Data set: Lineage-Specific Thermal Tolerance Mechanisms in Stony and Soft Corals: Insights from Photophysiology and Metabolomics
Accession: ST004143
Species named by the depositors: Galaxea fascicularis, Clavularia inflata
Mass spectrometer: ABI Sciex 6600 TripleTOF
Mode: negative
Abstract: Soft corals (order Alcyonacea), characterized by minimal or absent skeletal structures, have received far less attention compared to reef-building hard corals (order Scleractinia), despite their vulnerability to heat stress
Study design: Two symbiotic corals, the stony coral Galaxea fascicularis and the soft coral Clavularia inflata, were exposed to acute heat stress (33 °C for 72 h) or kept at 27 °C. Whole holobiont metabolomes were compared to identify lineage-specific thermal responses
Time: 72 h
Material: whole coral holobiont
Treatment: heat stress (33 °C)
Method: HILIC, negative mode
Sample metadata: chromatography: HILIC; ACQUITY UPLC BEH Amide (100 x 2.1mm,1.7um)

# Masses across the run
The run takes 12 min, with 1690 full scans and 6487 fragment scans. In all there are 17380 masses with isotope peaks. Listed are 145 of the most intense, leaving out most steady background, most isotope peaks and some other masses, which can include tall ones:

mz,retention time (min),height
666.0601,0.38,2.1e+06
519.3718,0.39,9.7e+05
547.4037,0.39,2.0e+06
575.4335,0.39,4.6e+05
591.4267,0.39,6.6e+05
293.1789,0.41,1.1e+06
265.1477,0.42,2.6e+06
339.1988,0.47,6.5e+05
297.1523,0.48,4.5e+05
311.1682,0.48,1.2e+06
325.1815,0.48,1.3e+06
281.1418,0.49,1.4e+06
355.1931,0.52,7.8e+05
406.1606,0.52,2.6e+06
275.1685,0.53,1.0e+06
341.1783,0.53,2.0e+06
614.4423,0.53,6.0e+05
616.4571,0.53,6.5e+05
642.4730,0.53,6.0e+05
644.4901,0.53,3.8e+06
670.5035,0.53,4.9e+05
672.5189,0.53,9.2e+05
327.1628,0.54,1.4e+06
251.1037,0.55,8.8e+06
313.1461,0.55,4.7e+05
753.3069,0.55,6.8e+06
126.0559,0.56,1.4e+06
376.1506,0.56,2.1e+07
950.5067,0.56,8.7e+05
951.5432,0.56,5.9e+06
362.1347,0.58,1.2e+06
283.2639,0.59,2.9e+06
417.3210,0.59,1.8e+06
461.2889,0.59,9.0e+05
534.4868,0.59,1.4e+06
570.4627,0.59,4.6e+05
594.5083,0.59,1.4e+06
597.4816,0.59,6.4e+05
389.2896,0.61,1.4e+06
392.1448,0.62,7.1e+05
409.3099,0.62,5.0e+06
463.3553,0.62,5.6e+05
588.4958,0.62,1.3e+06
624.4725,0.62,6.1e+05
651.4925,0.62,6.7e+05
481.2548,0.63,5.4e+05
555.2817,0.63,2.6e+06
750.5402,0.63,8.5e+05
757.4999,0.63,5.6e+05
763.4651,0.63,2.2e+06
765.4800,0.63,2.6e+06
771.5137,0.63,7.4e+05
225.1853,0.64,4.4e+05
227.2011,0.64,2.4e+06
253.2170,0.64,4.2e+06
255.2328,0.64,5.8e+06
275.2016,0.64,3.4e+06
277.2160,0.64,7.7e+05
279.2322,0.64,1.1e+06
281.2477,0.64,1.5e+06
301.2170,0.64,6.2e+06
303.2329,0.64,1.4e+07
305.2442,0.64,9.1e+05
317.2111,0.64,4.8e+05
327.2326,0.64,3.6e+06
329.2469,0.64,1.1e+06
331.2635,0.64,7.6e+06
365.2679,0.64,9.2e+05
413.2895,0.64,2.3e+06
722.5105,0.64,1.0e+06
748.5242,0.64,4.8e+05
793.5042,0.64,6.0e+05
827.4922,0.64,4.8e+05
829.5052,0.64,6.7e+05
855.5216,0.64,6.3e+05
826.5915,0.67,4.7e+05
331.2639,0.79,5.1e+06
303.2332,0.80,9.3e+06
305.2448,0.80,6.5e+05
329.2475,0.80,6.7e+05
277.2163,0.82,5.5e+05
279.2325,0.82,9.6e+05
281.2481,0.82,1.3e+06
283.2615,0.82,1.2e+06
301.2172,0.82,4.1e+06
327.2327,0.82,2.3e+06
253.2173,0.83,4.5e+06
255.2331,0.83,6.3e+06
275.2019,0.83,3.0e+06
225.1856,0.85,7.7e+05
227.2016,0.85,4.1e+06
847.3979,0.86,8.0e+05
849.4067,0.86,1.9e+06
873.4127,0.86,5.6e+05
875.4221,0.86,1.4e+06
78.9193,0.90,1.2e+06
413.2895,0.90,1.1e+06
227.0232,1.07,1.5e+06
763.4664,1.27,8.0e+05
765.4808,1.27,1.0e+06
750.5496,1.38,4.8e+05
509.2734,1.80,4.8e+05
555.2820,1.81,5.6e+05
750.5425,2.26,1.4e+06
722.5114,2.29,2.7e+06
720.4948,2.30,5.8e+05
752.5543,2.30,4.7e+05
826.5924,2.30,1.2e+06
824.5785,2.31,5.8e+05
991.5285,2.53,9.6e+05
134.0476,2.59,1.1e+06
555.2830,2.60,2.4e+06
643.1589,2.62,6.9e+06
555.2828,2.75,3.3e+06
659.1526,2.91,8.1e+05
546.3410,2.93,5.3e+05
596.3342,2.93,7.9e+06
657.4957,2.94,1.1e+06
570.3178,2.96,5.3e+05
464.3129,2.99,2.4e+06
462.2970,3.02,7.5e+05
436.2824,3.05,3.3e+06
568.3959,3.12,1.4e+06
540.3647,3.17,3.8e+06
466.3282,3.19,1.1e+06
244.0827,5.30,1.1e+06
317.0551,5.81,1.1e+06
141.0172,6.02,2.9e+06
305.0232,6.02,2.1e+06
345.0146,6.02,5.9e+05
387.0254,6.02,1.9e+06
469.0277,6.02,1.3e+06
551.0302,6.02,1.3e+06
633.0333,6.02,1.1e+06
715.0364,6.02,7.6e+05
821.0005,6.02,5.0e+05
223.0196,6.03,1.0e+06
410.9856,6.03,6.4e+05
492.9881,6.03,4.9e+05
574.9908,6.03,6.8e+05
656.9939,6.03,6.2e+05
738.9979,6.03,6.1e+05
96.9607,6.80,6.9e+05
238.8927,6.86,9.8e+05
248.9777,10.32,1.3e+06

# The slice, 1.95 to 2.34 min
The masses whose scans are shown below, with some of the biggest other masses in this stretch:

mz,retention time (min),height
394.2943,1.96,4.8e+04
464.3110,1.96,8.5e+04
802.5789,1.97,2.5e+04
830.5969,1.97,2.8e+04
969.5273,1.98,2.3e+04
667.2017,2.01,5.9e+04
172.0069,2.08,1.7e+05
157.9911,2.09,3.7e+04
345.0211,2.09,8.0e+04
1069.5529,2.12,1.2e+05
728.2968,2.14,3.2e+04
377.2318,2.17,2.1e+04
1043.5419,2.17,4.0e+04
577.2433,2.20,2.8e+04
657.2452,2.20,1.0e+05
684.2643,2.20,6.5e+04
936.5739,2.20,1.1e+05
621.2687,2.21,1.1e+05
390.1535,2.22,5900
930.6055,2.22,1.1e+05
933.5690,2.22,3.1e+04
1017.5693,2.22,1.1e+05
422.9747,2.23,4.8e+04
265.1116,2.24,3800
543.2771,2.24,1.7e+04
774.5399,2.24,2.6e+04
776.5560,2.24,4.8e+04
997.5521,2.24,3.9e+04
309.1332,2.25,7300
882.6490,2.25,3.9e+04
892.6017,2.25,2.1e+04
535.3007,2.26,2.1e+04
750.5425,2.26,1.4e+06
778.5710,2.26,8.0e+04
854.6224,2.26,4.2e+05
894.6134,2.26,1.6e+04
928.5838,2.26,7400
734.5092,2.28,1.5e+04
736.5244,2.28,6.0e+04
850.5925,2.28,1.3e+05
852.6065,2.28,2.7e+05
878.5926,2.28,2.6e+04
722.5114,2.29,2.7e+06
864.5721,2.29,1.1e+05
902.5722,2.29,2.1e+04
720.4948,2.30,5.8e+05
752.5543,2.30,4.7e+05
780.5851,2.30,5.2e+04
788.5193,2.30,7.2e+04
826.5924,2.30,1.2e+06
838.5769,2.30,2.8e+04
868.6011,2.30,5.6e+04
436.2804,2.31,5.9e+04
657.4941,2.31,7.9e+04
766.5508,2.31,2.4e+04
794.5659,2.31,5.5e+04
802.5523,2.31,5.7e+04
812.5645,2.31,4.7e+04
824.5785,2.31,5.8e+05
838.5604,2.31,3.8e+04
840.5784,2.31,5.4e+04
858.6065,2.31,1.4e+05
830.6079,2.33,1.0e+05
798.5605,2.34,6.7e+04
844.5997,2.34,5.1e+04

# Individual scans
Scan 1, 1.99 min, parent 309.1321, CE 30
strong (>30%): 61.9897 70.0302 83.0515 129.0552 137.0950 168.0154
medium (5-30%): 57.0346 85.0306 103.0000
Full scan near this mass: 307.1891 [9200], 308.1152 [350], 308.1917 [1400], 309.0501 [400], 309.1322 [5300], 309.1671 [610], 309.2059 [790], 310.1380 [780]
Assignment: Tentative composition C16H21O6-. A better scan would help confirm this. Some main peaks are unassigned, so the spectrum may be mixed.

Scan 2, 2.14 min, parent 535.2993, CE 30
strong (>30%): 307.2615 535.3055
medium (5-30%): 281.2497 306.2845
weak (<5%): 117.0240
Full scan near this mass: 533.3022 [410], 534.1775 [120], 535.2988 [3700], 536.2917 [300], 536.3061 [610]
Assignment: A weak lead: LPG 20:2, C26H49O9P, [M-H]-.
Peaks:
281.2497 C18H33O2-
307.2615 C20H35O2-
535.3055 C26H48O9P- (precursor)

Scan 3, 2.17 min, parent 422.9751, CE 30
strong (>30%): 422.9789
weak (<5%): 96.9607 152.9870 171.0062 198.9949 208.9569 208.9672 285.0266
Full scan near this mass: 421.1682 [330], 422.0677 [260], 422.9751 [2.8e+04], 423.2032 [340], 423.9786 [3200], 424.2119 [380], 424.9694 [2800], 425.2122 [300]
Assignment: Reads as inorganic or metal-containing ion. A better scan would help confirm this.

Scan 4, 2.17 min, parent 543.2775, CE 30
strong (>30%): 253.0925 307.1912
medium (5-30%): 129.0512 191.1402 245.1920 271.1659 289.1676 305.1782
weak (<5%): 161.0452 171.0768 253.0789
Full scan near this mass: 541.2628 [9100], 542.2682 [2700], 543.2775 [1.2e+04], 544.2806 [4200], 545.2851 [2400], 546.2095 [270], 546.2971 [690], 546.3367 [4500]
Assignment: Tentative composition C27H43O11-. A better scan would help confirm this.
Peaks:
161.0452 C6H9O5-
245.1920 C17H25O-
253.0925 C9H17O8-
289.1676 C14H25O6-
305.1782 C18H25O4-
307.1912 C18H27O4-

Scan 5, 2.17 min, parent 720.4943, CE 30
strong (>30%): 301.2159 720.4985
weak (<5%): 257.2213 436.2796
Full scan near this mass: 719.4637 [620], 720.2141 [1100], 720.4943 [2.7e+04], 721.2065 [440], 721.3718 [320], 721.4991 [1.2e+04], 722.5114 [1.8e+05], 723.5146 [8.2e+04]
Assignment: A weak lead: PE O-36:6, C41H72NO7P, [M-H]-.
Peaks:
301.2159 C20H29O2-
436.2796 C21H43NO6P-
720.4985 C41H71NO7P- (precursor)

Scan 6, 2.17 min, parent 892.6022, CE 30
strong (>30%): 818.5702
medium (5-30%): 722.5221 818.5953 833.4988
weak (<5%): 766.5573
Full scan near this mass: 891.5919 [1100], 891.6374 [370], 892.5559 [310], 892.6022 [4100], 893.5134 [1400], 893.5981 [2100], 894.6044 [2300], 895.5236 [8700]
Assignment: A weak lead: PC 40:6, C48H84NO8P, [M+CH3COO]-.

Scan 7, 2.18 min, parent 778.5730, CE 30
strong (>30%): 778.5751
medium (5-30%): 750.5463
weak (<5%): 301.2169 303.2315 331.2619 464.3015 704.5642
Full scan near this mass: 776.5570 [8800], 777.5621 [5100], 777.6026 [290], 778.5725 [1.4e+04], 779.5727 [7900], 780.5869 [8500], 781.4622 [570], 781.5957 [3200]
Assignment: C45H81NO7P-; most likely C45H82NO7P as [M-H]-. No structure assigned. A better scan would help confirm this.
Peaks:
301.2169 C20H29O2-
303.2315 C20H31O2-
331.2619 C22H35O2-
750.5463 C43H77NO7P- (loss of C2H4)
778.5751 C45H81NO7P- (precursor)

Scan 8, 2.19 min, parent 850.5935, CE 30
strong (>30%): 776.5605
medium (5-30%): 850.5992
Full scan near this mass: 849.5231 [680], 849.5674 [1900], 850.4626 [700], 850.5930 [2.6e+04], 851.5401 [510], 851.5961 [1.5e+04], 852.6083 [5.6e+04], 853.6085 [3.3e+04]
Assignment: Likely the lipid PC O-38:6 (C46H82NO7P, [M+CH3COO]-). A better scan would help confirm this.

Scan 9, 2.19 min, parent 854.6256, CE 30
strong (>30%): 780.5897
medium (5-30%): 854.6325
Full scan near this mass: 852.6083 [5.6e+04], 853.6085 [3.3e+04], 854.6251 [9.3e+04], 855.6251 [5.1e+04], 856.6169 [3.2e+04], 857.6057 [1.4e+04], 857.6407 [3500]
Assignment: C48H89NO9P-; most likely C46H86NO7P as [M+CH3COO]-. No structure assigned. Class: Glycerophospholipids.

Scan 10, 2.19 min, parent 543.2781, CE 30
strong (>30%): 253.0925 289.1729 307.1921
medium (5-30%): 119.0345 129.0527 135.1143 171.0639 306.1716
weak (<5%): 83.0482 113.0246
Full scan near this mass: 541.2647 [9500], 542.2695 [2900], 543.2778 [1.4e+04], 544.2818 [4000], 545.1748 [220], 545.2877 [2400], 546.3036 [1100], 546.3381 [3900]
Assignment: Tentative composition C27H43O11-.
Peaks:
83.0482 C5H7O-
113.0246 C5H5O3-
119.0345 C4H7O4-
253.0925 C9H17O8-
307.1921 C18H27O4-

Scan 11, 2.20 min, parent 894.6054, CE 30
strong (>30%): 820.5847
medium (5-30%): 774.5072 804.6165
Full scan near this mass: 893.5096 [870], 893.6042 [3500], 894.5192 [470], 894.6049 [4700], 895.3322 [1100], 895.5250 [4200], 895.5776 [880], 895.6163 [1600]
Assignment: A weak lead: Hex2Cer 32:1;O2, C44H83NO13, [M+CH3COO]-. What was isolated is the M+2 isotope of that ion.

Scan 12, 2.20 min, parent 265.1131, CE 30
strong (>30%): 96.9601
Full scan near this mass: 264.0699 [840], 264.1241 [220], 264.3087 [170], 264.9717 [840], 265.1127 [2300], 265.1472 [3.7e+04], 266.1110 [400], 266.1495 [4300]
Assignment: C11H21O5S-; most likely C11H22O5S as [M-H]-. No structure assigned. A better scan would help confirm this. The spectrum may be mixed.
Possible structures for C11H22O5S [M-H]- (probability):
3-oxoundecyl hydrogen sulfate, CCCCCCCCC(=O)CCOS(=O)(=O)O: 0.12
not listed: 0.88
Peaks:
96.9601 HO4S- (loss of C11H20O)

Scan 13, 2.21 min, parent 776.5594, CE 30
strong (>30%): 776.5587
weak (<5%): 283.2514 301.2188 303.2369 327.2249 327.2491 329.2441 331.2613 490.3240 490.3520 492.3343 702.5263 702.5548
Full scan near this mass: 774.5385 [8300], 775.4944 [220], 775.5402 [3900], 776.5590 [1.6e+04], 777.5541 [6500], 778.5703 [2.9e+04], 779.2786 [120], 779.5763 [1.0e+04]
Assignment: Tentative composition C45H79NO7P-. A better scan would help confirm this.
Peaks:
301.2188 C20H29O2-
329.2441 C22H33O2-
331.2613 C22H35O2-
490.3240 C25H49NO6P-
702.5548 C43H77NO4P- (loss of C2H2O3)
776.5587 C45H79NO7P- (precursor)

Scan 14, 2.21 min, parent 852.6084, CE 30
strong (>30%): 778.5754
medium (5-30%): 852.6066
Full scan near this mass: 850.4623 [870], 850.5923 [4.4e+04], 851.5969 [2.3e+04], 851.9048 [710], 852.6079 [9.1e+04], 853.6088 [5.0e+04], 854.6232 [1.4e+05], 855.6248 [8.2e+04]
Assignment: A weak lead: PC O-38:6, C46H82NO7P, [M+CH3COO]-. What was isolated is the M+2 isotope of that ion.

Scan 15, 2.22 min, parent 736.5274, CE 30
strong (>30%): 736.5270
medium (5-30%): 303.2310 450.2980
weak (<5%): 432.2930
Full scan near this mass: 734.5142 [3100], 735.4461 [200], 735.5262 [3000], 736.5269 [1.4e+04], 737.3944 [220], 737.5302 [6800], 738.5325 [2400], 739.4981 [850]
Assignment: Tentative composition C42H75NO7P-.
Peaks:
303.2310 C20H31O2-
450.2980 C22H45NO6P-
736.5270 C42H75NO7P- (precursor)

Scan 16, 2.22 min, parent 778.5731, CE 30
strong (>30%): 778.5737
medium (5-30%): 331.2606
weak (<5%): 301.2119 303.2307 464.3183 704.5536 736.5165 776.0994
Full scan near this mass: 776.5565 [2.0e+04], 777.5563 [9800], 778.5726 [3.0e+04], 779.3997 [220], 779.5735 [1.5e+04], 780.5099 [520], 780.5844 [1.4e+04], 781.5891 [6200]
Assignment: C45H81NO7P-; most likely C45H82NO7P as [M-H]-. No structure assigned.
Peaks:
303.2307 C20H31O2-
331.2606 C22H35O2-
464.3183 C23H47NO6P-
778.5737 C45H81NO7P- (precursor)

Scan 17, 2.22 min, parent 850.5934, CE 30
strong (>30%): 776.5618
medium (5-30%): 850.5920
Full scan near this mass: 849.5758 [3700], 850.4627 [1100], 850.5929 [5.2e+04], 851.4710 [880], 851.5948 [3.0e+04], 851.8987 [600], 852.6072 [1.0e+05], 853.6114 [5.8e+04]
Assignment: Likely the lipid PC O-38:6 (C46H82NO7P, [M+CH3COO]-).

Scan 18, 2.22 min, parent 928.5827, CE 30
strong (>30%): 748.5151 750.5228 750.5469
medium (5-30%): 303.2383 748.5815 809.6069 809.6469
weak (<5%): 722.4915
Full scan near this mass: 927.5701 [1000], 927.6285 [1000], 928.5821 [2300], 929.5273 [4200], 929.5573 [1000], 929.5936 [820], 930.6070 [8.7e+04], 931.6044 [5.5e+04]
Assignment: Tentative composition C50H88ClNO10P-. Another ion of the same compound would help confirm this.

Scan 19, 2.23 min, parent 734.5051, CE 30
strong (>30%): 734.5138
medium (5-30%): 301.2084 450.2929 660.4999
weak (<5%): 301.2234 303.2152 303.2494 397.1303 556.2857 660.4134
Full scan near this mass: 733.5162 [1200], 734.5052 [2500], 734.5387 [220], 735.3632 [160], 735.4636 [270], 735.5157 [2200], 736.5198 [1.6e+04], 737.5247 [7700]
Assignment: Tentative composition C42H73NO7P-.
Peaks:
450.2929 C22H45NO6P-
734.5138 C42H73NO7P- (precursor)

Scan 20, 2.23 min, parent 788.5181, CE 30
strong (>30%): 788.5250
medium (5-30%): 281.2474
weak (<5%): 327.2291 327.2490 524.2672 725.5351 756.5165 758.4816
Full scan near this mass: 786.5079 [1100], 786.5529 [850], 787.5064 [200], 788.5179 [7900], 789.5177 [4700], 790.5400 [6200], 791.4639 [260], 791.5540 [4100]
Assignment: C45H75NO8P-; most likely C45H76NO8P as [M-H]-. No structure assigned. Class: Glycerophospholipids.
Peaks:
281.2474 C18H33O2-
758.4816 C43H69NO8P- (loss of C2H6)
788.5250 C45H75NO8P- (precursor)

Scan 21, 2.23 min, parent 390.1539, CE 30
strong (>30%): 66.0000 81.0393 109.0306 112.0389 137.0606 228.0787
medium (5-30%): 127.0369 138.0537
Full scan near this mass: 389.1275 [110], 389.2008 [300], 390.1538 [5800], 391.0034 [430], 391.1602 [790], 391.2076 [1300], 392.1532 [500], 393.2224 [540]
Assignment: C20H24NO7-; most likely C20H25NO7 as [M-H]-. No structure assigned. A better scan would help confirm this.
Peaks:
66.0000 C3NO-
109.0306 C6H5O2-
112.0389 C5H6NO2-
137.0606 C8H9O2-

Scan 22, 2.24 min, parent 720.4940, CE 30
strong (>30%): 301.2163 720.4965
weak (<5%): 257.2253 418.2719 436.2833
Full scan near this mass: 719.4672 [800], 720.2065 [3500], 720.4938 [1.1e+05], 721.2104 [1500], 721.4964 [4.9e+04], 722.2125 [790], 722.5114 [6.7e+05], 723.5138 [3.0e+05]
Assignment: A weak lead: PE O-36:6, C41H72NO7P, [M-H]-.
Peaks:
257.2253 C19H29-
301.2163 C20H29O2-
418.2719 C21H41NO5P-
436.2833 C21H43NO6P-
720.4965 C41H71NO7P- (precursor)

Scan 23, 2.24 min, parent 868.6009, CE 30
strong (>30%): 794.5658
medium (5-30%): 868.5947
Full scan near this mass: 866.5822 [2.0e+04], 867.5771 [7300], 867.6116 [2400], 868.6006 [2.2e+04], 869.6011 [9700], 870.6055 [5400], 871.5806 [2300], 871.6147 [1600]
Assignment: Tentative composition C48H87NO10P-.
Peaks:
794.5658 C45H81NO8P- (loss of C3H6O2)

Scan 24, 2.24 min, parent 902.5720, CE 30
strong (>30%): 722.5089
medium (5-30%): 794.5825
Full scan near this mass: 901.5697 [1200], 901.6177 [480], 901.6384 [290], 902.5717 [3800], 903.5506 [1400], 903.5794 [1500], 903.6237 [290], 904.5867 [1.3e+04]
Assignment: Tentative composition C47H85NO13P-. A better scan would help confirm this.
Peaks:
722.5089 C41H73NO7P- (loss of C6H12O6)

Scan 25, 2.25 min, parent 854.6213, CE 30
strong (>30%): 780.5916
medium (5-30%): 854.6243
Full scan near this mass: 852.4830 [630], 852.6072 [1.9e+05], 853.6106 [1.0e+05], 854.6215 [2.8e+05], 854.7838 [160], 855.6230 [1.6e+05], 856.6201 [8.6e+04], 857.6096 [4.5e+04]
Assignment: C48H89NO9P-; most likely C46H86NO7P as [M+CH3COO]-. No structure assigned.

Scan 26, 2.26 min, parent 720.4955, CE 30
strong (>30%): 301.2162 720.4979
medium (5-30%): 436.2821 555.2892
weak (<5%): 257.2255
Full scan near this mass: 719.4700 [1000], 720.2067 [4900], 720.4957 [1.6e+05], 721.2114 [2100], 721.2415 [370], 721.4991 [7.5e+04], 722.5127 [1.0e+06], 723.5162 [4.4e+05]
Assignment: A weak lead: PE O-36:6, C41H72NO7P, [M-H]-.
Peaks:
257.2255 C19H29-
301.2162 C20H29O2-
436.2821 C21H43NO6P-
720.4979 C41H71NO7P- (precursor)

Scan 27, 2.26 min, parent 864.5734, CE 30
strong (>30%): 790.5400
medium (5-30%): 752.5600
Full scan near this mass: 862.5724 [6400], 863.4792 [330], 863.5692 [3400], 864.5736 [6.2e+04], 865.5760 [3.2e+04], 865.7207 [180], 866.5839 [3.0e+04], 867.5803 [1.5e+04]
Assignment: Likely the lipid PC 38:6 (C46H80NO8P, [M+CH3COO]-).

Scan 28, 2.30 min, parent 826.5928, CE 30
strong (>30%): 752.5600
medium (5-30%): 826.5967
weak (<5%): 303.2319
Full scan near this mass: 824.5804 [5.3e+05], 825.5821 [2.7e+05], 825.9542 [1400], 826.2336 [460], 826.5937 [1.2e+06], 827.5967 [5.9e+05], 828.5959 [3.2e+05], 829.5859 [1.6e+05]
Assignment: C46H85NO9P-; most likely C44H82NO7P as [M+CH3COO]-. No structure assigned.
Peaks:
303.2319 C20H31O2-
826.5967 C46H85NO9P- (precursor)

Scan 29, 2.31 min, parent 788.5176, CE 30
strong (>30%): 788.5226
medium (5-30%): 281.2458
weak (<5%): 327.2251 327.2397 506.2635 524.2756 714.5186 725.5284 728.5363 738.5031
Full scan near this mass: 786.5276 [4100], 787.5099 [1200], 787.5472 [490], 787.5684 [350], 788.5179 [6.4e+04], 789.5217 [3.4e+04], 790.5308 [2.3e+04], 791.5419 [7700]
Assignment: C45H75NO8P-; most likely C45H76NO8P as [M-H]-. No structure assigned.
Peaks:
281.2458 C18H33O2-
506.2635 C27H41NO6P-
524.2756 C27H43NO7P-
714.5186 C43H73NO5P- (loss of C2H2O3)
738.5031 C41H73NO8P- (loss of C4H2)
788.5226 C45H75NO8P- (precursor)

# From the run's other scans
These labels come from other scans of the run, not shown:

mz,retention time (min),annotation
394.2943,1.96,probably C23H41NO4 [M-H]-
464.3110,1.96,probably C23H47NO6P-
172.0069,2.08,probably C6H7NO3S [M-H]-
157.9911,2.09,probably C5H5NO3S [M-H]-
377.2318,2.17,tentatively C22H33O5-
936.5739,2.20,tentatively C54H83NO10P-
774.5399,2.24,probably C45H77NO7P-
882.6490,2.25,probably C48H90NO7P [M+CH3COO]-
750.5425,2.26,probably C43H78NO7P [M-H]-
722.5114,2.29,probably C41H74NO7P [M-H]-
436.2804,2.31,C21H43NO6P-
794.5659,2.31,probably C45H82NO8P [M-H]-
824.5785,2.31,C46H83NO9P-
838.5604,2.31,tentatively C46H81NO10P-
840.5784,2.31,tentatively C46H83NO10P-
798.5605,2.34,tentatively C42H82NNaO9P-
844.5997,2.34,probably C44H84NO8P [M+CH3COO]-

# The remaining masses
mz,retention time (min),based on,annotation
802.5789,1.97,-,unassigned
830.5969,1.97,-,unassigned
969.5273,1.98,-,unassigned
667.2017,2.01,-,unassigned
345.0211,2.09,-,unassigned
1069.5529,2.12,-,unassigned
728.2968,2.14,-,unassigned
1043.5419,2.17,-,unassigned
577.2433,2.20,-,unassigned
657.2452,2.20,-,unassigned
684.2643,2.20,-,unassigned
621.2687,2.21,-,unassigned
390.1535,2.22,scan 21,probably C20H25NO7 [M-H]-
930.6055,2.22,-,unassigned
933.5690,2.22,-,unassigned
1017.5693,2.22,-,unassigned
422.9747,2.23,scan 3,probably an inorganic or metal-containing ion
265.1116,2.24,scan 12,probably C11H22O5S [M-H]- (the spectrum may be mixed)
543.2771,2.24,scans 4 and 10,tentatively C27H43O11-
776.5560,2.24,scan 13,tentatively C45H79NO7P-
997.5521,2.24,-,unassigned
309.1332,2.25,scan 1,tentatively C16H21O6- (the spectrum may be mixed)
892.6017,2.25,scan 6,"tentatively PC 40:6, C48H84NO8P [M+CH3COO]-"
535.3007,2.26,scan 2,"tentatively LPG 20:2, C26H49O9P [M-H]-"
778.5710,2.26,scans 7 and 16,probably C45H82NO7P [M-H]-
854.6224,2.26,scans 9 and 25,probably C46H86NO7P [M+CH3COO]-
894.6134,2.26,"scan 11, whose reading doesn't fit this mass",unassigned
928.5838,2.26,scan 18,tentatively C50H88ClNO10P-
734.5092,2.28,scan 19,tentatively C42H73NO7P-
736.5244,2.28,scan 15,tentatively C42H75NO7P-
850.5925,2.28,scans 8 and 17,"likely PC O-38:6, C46H82NO7P [M+CH3COO]-"
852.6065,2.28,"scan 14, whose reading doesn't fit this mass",unassigned
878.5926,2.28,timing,probably [M+HCOO]- of the molecule that gives 892.6017 (tentatively PC 40:6)
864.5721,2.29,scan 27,"likely PC 38:6, C46H80NO8P [M+CH3COO]-"
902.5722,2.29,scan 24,tentatively C47H85NO13P-
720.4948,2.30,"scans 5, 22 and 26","tentatively PE O-36:6, C41H72NO7P [M-H]-"
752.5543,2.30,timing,probably an in-source fragment of the molecule that gives 826.5924 (C44H82NO7P)
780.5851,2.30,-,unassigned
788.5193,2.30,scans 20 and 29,probably C45H76NO8P [M-H]-
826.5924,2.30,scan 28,probably C44H82NO7P [M+CH3COO]-
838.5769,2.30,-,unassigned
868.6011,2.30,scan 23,tentatively C48H87NO10P-
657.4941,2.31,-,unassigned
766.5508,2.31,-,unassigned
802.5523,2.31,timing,probably [M+Cl]- of the molecule that gives 826.5924 (C44H82NO7P)
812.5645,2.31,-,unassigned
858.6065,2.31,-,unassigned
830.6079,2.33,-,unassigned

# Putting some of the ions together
- At 2.25 min, 2 masses probably come from one molecule, tentatively PC 40:6 (C48H84NO8P): 892.6017 [M+CH3COO]- and 878.5926 [M+HCOO]-.
- At 2.30 min, 3 masses probably come from one molecule, C44H82NO7P: 826.5924 [M+CH3COO]-, 802.5523 [M+Cl]- and 752.5543 fragment.